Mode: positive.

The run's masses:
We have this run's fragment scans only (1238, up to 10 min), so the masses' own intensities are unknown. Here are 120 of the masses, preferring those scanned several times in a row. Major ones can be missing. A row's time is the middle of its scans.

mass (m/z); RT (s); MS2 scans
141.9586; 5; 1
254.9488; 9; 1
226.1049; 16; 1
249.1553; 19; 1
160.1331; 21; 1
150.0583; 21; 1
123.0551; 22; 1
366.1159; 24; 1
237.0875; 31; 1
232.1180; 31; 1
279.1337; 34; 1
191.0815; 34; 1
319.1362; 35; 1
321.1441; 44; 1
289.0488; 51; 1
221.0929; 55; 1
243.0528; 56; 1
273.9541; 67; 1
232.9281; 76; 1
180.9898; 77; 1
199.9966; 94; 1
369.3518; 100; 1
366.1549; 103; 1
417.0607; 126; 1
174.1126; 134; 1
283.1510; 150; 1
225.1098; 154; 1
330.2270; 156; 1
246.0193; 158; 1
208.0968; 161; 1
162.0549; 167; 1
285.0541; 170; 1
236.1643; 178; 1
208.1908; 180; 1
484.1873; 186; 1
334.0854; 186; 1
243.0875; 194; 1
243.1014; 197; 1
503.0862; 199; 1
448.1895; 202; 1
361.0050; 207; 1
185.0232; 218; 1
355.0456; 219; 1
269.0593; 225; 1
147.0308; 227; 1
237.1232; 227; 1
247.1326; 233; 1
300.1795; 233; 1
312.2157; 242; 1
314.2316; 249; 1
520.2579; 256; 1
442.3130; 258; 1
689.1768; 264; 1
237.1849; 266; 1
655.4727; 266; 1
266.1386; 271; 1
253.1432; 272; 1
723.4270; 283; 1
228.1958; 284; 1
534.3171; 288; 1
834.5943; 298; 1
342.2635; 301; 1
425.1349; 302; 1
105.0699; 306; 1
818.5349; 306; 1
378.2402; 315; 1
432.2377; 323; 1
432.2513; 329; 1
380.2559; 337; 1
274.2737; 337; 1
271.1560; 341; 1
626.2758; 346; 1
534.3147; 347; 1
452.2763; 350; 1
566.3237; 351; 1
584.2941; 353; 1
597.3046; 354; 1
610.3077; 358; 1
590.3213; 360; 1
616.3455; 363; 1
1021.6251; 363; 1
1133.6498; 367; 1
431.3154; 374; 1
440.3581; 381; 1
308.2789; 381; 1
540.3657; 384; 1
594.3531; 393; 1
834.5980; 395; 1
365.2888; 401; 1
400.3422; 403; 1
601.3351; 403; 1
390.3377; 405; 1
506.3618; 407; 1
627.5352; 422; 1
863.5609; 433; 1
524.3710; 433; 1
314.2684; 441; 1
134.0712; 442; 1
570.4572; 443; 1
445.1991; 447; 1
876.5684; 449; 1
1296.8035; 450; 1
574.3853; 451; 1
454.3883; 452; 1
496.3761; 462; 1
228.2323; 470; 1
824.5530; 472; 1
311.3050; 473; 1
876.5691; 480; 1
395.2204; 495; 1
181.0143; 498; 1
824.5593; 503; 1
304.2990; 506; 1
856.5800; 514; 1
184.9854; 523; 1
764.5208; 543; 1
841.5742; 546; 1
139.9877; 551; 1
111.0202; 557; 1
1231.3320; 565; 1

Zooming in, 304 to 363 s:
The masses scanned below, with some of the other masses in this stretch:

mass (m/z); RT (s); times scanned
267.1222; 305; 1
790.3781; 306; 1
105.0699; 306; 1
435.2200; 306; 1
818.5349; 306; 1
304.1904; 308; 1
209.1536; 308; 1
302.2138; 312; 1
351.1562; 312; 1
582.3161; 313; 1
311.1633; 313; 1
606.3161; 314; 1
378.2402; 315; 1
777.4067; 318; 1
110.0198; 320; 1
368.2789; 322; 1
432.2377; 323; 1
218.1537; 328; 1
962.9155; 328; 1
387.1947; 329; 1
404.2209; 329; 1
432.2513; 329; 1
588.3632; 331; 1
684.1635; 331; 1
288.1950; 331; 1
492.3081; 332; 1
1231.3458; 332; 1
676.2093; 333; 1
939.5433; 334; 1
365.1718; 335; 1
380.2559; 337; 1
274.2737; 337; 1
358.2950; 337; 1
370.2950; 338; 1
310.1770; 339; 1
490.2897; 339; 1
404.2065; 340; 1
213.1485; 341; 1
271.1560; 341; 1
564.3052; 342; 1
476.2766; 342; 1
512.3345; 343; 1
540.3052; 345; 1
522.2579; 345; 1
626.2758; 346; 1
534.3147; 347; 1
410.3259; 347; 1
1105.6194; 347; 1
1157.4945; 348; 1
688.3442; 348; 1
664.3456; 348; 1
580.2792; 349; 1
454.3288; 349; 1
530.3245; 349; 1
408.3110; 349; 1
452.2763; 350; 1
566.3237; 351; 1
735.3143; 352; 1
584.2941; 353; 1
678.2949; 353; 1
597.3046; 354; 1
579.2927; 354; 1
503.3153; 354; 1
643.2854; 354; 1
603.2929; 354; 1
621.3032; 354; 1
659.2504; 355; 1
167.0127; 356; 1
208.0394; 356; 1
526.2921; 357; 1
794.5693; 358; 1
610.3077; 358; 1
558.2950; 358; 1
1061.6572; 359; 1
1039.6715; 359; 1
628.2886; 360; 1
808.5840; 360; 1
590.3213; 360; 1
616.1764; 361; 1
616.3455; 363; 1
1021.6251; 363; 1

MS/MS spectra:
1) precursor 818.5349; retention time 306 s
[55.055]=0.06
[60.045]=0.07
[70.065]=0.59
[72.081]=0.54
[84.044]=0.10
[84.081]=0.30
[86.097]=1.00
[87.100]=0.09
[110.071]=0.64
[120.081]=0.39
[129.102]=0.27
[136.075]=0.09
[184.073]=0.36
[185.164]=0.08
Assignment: Small ions: 120.081 C8H10N+, 110.071 C5H8N3+, 86.097 C5H12N+, 84.081 C5H10N+, 84.044 C4H6NO+, 72.081 C4H10N+, 70.065 C4H8N+, 60.045 C2H6NO+, 55.055 C4H7+.

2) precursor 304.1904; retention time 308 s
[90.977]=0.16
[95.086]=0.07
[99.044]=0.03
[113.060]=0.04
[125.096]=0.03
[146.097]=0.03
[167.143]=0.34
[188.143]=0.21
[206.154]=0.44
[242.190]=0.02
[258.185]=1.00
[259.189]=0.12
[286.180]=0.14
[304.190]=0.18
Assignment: The ion is C18H26NO3+.
Assigned peaks: 95.086 C7H11+; 113.060 C6H9O2+; 167.143 C11H19O+; 188.143 C13H18N+; 206.154 C13H20NO+; 258.185 C17H24NO+; 286.180 C18H24NO2+; 304.190 precursor

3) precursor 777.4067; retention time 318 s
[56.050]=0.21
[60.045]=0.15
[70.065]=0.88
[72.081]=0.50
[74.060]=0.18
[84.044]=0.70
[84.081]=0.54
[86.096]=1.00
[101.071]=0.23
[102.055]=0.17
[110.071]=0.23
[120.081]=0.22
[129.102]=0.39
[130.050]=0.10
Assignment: Small ions: 130.050 C5H8NO3+, 129.102 C6H13N2O+, 120.081 C8H10N+, 110.071 C5H8N3+, 102.055 C4H8NO2+, 101.071 C4H9N2O+, 86.096 C5H12N+, 84.081 C5H10N+, 84.044 C4H6NO+, 74.060 C3H8NO+, 72.081 C4H10N+, 70.065 C4H8N+, 60.045 C2H6NO+, 56.050 C3H6N+.

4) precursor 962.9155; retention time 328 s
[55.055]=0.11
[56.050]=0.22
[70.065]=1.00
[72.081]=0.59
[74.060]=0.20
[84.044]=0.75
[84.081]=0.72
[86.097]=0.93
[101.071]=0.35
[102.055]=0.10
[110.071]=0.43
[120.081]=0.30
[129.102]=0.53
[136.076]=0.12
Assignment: Small ions: 136.076 C8H10NO+, 129.102 C6H13N2O+, 120.081 C8H10N+, 110.071 C5H8N3+, 102.055 C4H8NO2+, 101.071 C4H9N2O+, 86.097 C5H12N+, 84.081 C5H10N+, 84.044 C4H6NO+, 74.060 C3H8NO+, 72.081 C4H10N+, 70.065 C4H8N+, 56.050 C3H6N+, 55.055 C4H7+.

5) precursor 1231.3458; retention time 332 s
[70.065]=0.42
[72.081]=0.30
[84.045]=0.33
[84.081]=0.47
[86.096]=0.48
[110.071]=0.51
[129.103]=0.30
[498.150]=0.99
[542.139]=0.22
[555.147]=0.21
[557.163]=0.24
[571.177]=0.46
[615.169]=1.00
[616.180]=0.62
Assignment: Small ions: 129.103 C6H13N2O+, 110.071 C5H8N3+, 86.096 C5H12N+, 84.081 C5H10N+, 84.045 C4H6NO+, 72.081 C4H10N+, 70.065 C4H8N+.

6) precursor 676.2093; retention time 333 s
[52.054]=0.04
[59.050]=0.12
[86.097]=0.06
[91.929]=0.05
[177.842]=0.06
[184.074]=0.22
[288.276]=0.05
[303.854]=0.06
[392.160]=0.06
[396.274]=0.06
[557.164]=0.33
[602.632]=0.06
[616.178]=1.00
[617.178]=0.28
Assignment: Small ions: 86.097 C5H12N+, 59.050 C3H7O+.

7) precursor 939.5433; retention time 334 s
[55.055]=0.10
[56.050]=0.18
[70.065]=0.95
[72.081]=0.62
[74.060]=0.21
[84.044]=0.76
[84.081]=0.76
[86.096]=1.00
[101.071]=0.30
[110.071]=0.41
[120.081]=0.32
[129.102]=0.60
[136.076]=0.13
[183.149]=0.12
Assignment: Small ions: 136.076 C8H10NO+, 129.102 C6H13N2O+, 120.081 C8H10N+, 110.071 C5H8N3+, 101.071 C4H9N2O+, 86.096 C5H12N+, 84.081 C5H10N+, 84.044 C4H6NO+, 74.060 C3H8NO+, 72.081 C4H10N+, 70.065 C4H8N+, 56.050 C3H6N+, 55.055 C4H7+.

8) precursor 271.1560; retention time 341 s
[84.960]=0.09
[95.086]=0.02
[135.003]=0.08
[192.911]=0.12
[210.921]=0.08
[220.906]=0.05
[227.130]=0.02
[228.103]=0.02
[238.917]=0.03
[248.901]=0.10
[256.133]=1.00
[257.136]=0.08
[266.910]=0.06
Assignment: Ion formula probably C15H19N4O+. The call may need more than this one scan.
Assigned peaks: 256.133 C14H16N4O+•

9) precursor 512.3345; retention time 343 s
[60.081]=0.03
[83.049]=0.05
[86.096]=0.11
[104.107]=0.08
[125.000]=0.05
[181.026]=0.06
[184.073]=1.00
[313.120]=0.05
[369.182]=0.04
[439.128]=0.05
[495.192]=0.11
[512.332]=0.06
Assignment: Likely formula C24H50NO8P ([M+H]+, ion C24H51NO8P+). Likely class: Glycerophospholipids.
Assigned peaks: 83.049 C5H7O+; 86.096 C5H12N+; 104.107 C5H14NO+; 125.000 C2H6O4P+; 181.026 C5H10O5P+; 184.073 C5H15NO4P+; 512.332 precursor
Structure candidates for C24H51NO8P [M]+, most likely first: CCCCCCCCCCCCCCCC(=O)OC(COO)COP(=O)(O)OCC[N+](C)(C)C (0.05); none of these (0.95)

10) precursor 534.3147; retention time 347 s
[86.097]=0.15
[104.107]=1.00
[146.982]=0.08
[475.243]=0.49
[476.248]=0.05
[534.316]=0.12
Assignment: Comes out with scan 9, and together they fit one molecule, C24H50NO8P, as [M+H]+ there and [M+Na]+ here. A weak lead: LPC 16:0;O, C24H50NO8P, [M+Na]+.
Assigned peaks: 86.097 C5H12N+; 104.107 C5H14NO+; 146.982 C2H5NaO4P+; 475.243 C21H41NaO8P+; 534.316 precursor

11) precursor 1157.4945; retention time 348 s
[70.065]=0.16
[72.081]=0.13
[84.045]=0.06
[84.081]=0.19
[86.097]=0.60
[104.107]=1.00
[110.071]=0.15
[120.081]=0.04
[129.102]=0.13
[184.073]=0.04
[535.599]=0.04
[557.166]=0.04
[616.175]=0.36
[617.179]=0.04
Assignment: Small ions: 129.102 C6H13N2O+, 110.071 C5H8N3+, 104.107 C5H14NO+, 86.097 C5H12N+, 84.081 C5H10N+, 84.045 C4H6NO+, 72.081 C4H10N+, 70.065 C4H8N+.

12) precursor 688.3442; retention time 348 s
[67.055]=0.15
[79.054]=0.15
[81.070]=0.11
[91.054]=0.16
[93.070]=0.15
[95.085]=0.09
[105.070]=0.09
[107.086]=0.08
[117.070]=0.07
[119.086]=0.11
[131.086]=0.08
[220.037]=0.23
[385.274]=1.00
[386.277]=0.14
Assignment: Ion formula probably C33H55NO12P+.
Assigned peaks: 67.055 C5H7+; 79.054 C6H7+; 81.070 C6H9+; 91.054 C7H7+; 93.070 C7H9+; 95.085 C7H11+; 105.070 C8H9+; 107.086 C8H11+; 117.070 C9H9+; 119.086 C9H11+; 131.086 C10H11+; 220.037 C7H11NO5P+; 385.274 C25H37O3+
Structure candidates for C33H54NO12P [M+H]+, most likely first: CCC=CCC=CCC=CCC=CCC=CCC=CCCC(=O)OC(CO)COP(=O)(O)OCCNCC1(O)OCC(O)C(O)C1O (0.30); CCC=CCC=CCC=CCC=CCC=CCC=CCCC(=O)OCC(O)COP(=O)(O)OCCNCC1(O)OCC(O)C(O)C1O (0.20); none of these (0.50)

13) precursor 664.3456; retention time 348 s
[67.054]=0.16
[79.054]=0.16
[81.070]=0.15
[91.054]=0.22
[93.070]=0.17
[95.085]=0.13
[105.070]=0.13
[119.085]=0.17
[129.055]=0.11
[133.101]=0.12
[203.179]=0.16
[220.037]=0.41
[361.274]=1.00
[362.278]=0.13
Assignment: Likely formula C31H54NO12P ([M+H]+, ion C31H55NO12P+). Likely class: Glycerophospholipids.
Assigned peaks: 67.054 C5H7+; 79.054 C6H7+; 81.070 C6H9+; 91.054 C7H7+; 93.070 C7H9+; 95.085 C7H11+; 105.070 C8H9+; 119.085 C9H11+; 129.055 C6H9O3+; 133.101 C10H13+; 203.179 C15H23+; 220.037 C7H11NO5P+; 361.274 C23H37O3+
Structure candidates for C31H54NO12P [M+H]+, most likely first: CCCCCC=CCC=CCC=CCC=CCCCC(=O)OC(CO)COP(=O)(O)OCCNCC1(O)OCC(O)C(O)C1O (in silico) (0.15); CCCCCC=CCC=CCC=CCC=CCCCC(=O)OCC(O)COP(=O)(O)OCCNCC1(O)OCC(O)C(O)C1O (in silico) (0.03); none of these (0.82)

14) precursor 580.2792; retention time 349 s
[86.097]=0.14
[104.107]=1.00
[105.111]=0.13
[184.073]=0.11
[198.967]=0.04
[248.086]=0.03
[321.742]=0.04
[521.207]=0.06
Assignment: A weak lead: LPC 20:5, C28H48NO7P, [M+K]+.
Assigned peaks: 86.097 C5H12N+; 104.107 C5H14NO+; 521.207 C25H39KO7P+

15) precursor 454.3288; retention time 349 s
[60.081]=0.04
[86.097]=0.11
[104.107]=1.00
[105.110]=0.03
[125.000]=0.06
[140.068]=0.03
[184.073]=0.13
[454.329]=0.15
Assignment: Probably LPC O-14:0, C22H48NO6P, as [M+H]+.
Assigned peaks: 86.097 C5H12N+; 104.107 C5H14NO+; 125.000 C2H6O4P+; 184.073 C5H15NO4P+; 454.329 precursor

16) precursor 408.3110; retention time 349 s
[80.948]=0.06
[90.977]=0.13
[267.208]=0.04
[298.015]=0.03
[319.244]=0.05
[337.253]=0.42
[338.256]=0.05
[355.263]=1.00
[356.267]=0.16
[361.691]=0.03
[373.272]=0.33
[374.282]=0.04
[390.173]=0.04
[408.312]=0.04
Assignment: [M+NH4]+ of C24H38O4; a weak lead is 7alpha-hydroxy-3-oxo-5beta-cholan-24-oate, CC(CCC(=O)O)C1CCC2C3C(O)CC4CC(=O)CCC4(C)C3CCC12C or something close to it. Likely class: Steroids and steroid derivatives. This scan alone may not settle the call.
Assigned peaks: 337.253 C24H33O+; 355.263 C24H35O2+; 408.312 precursor

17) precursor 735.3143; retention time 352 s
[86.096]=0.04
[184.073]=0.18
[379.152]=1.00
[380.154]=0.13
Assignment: Ranked ion formulas (unconfirmed): C27H51N4O19+, score 0.14.

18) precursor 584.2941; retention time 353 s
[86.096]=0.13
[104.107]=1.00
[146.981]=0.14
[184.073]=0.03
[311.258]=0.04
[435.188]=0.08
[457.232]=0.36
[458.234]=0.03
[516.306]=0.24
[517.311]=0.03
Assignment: Small ions: 104.107 C5H14NO+, 86.096 C5H12N+.

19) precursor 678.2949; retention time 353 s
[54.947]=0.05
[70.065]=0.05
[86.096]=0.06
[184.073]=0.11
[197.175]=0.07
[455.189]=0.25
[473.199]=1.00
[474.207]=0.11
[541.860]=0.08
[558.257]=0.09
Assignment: Ranked ion formulas (unconfirmed): C28H49NNaO16+, score 0.20. Small ions: 86.096 C5H12N+, 70.065 C4H8N+.

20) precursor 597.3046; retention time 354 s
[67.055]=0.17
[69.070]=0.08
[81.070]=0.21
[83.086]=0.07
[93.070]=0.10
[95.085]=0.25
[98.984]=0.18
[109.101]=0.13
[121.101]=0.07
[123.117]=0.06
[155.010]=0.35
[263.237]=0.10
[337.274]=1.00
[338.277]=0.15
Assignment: A weak lead: LPI 18:2, C27H49O12P, [M+H]+.
Assigned peaks: 67.055 C5H7+; 69.070 C5H9+; 81.070 C6H9+; 83.086 C6H11+; 93.070 C7H9+; 95.085 C7H11+; 98.984 H4O4P+; 109.101 C8H13+; 121.101 C9H13+; 123.117 C9H15+; 155.010 C3H8O5P+; 263.237 C18H31O+; 337.274 C21H37O3+

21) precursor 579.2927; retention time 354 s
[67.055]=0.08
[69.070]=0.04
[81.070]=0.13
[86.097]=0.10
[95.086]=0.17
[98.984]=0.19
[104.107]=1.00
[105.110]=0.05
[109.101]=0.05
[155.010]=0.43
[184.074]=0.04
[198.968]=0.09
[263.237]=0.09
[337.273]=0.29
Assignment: Appears at about the same time as scan 20, and together they fit one molecule, C27H49O12P, as [M+H]+ there and [M+H-H2O]+ here. That would make the ion C27H48O11P+.
Assigned peaks: 67.055 C5H7+; 81.070 C6H9+; 95.086 C7H11+; 98.984 H4O4P+; 109.101 C8H13+; 155.010 C3H8O5P+; 263.237 C18H31O+; 337.273 C21H37O3+

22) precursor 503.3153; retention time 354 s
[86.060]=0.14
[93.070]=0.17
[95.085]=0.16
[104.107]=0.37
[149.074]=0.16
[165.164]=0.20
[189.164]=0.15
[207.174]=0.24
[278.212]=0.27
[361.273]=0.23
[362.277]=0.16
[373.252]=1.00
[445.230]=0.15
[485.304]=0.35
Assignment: Ranked ion formulas (unconfirmed): C25H47N2O6S+, score 0.20. Losses from the precursor: H2O to 485.304. Small ions: 165.164 C12H21+, 104.107 C5H14NO+, 95.085 C7H11+, 93.070 C7H9+, 86.060 C4H8NO+.

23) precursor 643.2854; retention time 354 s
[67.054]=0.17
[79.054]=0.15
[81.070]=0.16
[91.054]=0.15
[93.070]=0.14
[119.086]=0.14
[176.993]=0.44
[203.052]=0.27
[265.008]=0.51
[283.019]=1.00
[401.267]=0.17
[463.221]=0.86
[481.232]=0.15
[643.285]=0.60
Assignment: A weak lead: LPI 20:4, C29H49O12P, [M+Na]+.
Assigned peaks: 67.054 C5H7+; 79.054 C6H7+; 81.070 C6H9+; 91.054 C7H7+; 93.070 C7H9+; 119.086 C9H11+; 176.993 C3H7NaO5P+; 203.052 C6H12NaO6+; 265.008 C6H11NaO8P+; 283.019 C6H13NaO9P+; 463.221 C23H37NaO6P+; 481.232 C23H39NaO7P+; 643.285 precursor

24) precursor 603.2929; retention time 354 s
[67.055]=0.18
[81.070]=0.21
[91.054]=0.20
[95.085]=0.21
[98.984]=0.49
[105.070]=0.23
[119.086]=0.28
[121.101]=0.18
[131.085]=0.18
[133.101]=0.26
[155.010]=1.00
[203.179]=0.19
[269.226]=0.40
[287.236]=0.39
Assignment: Ion formula probably C29H48O11P+.
Assigned peaks: 67.055 C5H7+; 81.070 C6H9+; 91.054 C7H7+; 95.085 C7H11+; 98.984 H4O4P+; 105.070 C8H9+; 119.086 C9H11+; 121.101 C9H13+; 131.085 C10H11+; 133.101 C10H13+; 155.010 C3H8O5P+; 203.179 C15H23+; 269.226 C20H29+; 287.236 C20H31O+

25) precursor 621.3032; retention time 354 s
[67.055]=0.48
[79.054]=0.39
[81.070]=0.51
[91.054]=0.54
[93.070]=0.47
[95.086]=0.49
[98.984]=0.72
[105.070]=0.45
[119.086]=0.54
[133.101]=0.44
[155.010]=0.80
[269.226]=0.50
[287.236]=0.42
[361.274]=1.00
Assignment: Elutes with scan 23, and together they fit one molecule, C29H49O12P, as [M+Na]+ there and [M+H]+ here. A weak lead: LPI 20:4, C29H49O12P, [M+H]+.
Assigned peaks: 67.055 C5H7+; 79.054 C6H7+; 81.070 C6H9+; 91.054 C7H7+; 93.070 C7H9+; 95.086 C7H11+; 98.984 H4O4P+; 105.070 C8H9+; 119.086 C9H11+; 133.101 C10H13+; 155.010 C3H8O5P+; 269.226 C20H29+; 287.236 C20H31O+; 361.274 C23H37O3+

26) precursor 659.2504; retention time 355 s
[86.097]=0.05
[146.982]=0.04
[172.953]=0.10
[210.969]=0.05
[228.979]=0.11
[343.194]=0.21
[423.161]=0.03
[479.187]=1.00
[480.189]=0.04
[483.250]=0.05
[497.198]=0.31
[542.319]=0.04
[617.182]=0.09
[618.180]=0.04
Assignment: Losses from the precursor: C6H10O5 to 497.198, C6H12O6 to 479.187.

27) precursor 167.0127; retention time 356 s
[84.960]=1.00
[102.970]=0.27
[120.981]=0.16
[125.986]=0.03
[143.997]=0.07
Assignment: Reads as inorganic or metal-containing ion.

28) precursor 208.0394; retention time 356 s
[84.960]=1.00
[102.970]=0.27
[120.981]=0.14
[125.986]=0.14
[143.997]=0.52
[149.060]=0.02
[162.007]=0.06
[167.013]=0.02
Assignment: Likely calcium adduct ion: CaC7H10N3O2+.

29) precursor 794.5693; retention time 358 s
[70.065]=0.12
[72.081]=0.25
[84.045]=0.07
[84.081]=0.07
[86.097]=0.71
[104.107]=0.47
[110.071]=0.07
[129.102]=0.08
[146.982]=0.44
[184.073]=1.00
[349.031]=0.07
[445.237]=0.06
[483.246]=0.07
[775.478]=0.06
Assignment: Ion formula probably C45H81NO8P+.
Assigned peaks: 70.065 C4H8N+; 72.081 C4H10N+; 84.045 C4H6NO+; 84.081 C5H10N+; 86.097 C5H12N+; 104.107 C5H14NO+; 184.073 C5H15NO4P+; 445.237 C22H38O7P+

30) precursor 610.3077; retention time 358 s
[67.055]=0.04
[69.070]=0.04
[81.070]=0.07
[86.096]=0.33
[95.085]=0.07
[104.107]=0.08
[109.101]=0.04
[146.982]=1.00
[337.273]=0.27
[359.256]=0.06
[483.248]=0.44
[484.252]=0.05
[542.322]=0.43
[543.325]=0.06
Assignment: Small ions: 104.107 C5H14NO+, 95.085 C7H11+, 86.096 C5H12N+, 81.070 C6H9+.

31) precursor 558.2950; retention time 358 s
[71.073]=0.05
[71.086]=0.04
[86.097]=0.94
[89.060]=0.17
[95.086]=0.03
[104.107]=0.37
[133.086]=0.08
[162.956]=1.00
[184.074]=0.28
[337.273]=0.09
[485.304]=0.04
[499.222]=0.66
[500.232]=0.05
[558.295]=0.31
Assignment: Probably LPC 18:2, C26H50NO7P, as [M+K]+.
Assigned peaks: 71.086 C5H11+; 86.097 C5H12N+; 104.107 C5H14NO+; 162.956 C2H5KO4P+; 337.273 C21H37O3+; 485.304 C26H46O6P+; 499.222 C23H41KO7P+; 558.295 precursor

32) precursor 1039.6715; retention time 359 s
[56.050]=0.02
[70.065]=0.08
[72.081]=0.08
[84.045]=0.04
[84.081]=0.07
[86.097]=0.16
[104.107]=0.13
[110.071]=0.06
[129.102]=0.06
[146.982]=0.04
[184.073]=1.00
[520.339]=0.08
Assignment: Ion formula probably C52H101N2O14P2+. Likely class: Glycerophospholipids.
Assigned peaks: 70.065 C4H8N+; 72.081 C4H10N+; 84.045 C4H6NO+; 84.081 C5H10N+; 86.097 C5H12N+; 104.107 C5H14NO+; 129.102 C6H13N2O+; 184.073 C5H15NO4P+

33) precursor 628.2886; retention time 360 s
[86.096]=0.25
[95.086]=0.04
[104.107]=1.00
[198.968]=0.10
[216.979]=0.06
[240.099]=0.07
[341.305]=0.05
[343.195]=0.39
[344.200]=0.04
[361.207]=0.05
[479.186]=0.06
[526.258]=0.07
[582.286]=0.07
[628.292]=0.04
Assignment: Small ions: 104.107 C5H14NO+, 86.096 C5H12N+.

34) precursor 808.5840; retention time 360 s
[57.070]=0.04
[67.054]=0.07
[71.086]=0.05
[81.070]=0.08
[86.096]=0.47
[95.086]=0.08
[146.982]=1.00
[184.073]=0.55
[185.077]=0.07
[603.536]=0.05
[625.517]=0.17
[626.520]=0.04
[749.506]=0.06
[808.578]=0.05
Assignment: Likely formula C44H84NO8P ([M+Na]+, ion C44H84NNaO8P+). Likely class: Glycerophospholipids.
Assigned peaks: 57.070 C4H9+; 67.054 C5H7+; 71.086 C5H11+; 81.070 C6H9+; 86.096 C5H12N+; 95.086 C7H11+; 146.982 C2H5NaO4P+; 603.536 C39H71O4+; 808.578 precursor

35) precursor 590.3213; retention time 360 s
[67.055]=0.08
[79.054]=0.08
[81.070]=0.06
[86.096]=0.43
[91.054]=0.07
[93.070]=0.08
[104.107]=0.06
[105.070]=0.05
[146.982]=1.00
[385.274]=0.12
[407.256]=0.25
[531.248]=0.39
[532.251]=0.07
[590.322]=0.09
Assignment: A weak lead: LPC 22:6, C30H50NO7P, [M+Na]+.
Assigned peaks: 67.055 C5H7+; 79.054 C6H7+; 81.070 C6H9+; 86.096 C5H12N+; 91.054 C7H7+; 93.070 C7H9+; 104.107 C5H14NO+; 105.070 C8H9+; 146.982 C2H5NaO4P+; 385.274 C25H37O3+; 531.248 C27H41NaO7P+; 590.322 precursor

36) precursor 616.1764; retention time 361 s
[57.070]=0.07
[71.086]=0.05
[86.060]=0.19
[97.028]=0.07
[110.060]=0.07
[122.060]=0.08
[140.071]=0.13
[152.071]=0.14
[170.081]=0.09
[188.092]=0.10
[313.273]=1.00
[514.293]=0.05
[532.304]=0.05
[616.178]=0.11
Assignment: Small ions: 170.081 C8H12NO3+, 152.071 C8H10NO2+, 140.071 C7H10NO2+, 122.060 C7H8NO+, 110.060 C6H8NO+, 97.028 C5H5O2+, 86.060 C4H8NO+, 57.070 C4H9+.

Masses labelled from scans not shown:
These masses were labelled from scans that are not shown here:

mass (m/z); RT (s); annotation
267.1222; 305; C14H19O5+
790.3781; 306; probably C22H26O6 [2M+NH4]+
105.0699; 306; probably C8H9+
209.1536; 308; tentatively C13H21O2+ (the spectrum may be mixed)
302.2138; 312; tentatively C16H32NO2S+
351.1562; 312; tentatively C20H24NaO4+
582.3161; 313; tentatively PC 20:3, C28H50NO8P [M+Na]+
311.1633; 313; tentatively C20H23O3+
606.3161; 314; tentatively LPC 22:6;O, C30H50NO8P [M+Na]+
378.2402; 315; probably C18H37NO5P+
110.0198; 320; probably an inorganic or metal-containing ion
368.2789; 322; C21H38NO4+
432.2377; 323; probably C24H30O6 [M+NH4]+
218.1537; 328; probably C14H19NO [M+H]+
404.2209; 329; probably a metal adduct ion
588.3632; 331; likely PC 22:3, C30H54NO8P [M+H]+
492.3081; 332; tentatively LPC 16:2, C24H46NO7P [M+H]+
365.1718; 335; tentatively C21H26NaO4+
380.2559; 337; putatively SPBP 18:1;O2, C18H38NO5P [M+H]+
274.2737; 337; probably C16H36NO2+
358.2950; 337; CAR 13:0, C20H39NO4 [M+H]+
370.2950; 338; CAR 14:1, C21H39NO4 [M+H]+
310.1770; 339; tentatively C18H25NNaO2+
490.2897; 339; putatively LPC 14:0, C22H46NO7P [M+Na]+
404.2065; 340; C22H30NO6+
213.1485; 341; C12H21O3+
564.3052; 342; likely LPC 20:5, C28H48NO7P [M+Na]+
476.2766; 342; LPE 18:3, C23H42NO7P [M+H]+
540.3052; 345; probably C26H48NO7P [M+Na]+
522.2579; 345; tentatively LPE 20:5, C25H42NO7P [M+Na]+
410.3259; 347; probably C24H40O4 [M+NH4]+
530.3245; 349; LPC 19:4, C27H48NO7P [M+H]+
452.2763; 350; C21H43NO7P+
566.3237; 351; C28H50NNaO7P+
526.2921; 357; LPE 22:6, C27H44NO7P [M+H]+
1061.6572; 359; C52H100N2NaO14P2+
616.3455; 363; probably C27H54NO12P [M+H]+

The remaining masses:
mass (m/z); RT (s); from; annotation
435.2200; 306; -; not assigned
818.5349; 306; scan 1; not assigned
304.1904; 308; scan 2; C18H26NO3+
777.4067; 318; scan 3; not assigned
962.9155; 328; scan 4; not assigned
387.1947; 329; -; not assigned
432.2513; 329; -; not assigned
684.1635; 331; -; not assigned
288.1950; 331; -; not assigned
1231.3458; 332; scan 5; not assigned
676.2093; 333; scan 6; not assigned
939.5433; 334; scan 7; not assigned
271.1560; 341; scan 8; tentatively C15H19N4O+
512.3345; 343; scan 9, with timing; probably [M+H]+ of the molecule that gives 534.3147 (tentatively LPC 16:0;O)
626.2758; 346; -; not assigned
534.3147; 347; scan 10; tentatively LPC 16:0;O, C24H50NO8P [M+Na]+
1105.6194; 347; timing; probably [2M+Na]+ of the molecule that gives 580.2792 (tentatively LPC 20:5)
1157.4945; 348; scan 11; not assigned
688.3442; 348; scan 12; tentatively C33H55NO12P+
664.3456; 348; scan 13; probably C31H54NO12P [M+H]+
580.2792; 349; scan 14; tentatively LPC 20:5, C28H48NO7P [M+K]+
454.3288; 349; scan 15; likely LPC O-14:0, C22H48NO6P [M+H]+
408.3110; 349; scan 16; tentatively 7alpha-hydroxy-3-oxo-5beta-cholan-24-oate or an isomer, C24H38O4 [M+NH4]+
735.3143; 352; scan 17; not assigned
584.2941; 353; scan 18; not assigned
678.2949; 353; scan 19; not assigned
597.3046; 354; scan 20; tentatively LPI 18:2, C27H49O12P [M+H]+
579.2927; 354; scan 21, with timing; probably [M+H-H2O]+ of the molecule that gives 597.3046 (tentatively LPI 18:2)
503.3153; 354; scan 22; not assigned
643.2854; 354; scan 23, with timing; probably [M+Na]+ of the molecule that gives 621.3032 (tentatively LPI 20:4)
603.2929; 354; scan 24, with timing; probably [M+H-H2O]+ of the molecule that gives 621.3032 (tentatively LPI 20:4)
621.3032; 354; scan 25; tentatively LPI 20:4, C29H49O12P [M+H]+
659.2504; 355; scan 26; not assigned
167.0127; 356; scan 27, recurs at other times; probably an inorganic or metal-containing ion (perhaps background, or a peak's tail)
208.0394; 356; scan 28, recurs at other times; probably a calcium adduct ion (perhaps background, or a peak's tail)
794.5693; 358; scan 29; tentatively C45H81NO8P+
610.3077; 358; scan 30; not assigned
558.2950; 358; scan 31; likely LPC 18:2, C26H50NO7P [M+K]+
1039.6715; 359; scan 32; tentatively C52H101N2O14P2+
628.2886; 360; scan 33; not assigned
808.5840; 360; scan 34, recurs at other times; probably C44H84NO8P [M+Na]+ (perhaps background, or a peak's tail)
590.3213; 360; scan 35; tentatively LPC 22:6, C30H50NO7P [M+Na]+
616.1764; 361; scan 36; not assigned
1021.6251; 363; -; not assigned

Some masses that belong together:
- At 347 s, 2 masses probably come from one molecule, tentatively LPC 16:0;O (C24H50NO8P): 534.3147 [M+Na]+ and 512.3345 [M+H]+.
- At 349 s, 2 masses probably come from one molecule, tentatively LPC 20:5 (C28H48NO7P): 580.2792 [M+K]+ and 1105.6194 [2M+Na]+.
- At 354 s, 2 masses probably come from one molecule, tentatively LPI 18:2 (C27H49O12P): 597.3046 [M+H]+ and 579.2927 [M+H-H2O]+.
- At 354 s, 3 masses probably come from one molecule, tentatively LPI 20:4 (C29H49O12P): 621.3032 [M+H]+, 643.2854 [M+Na]+ and 603.2929 [M+H-H2O]+.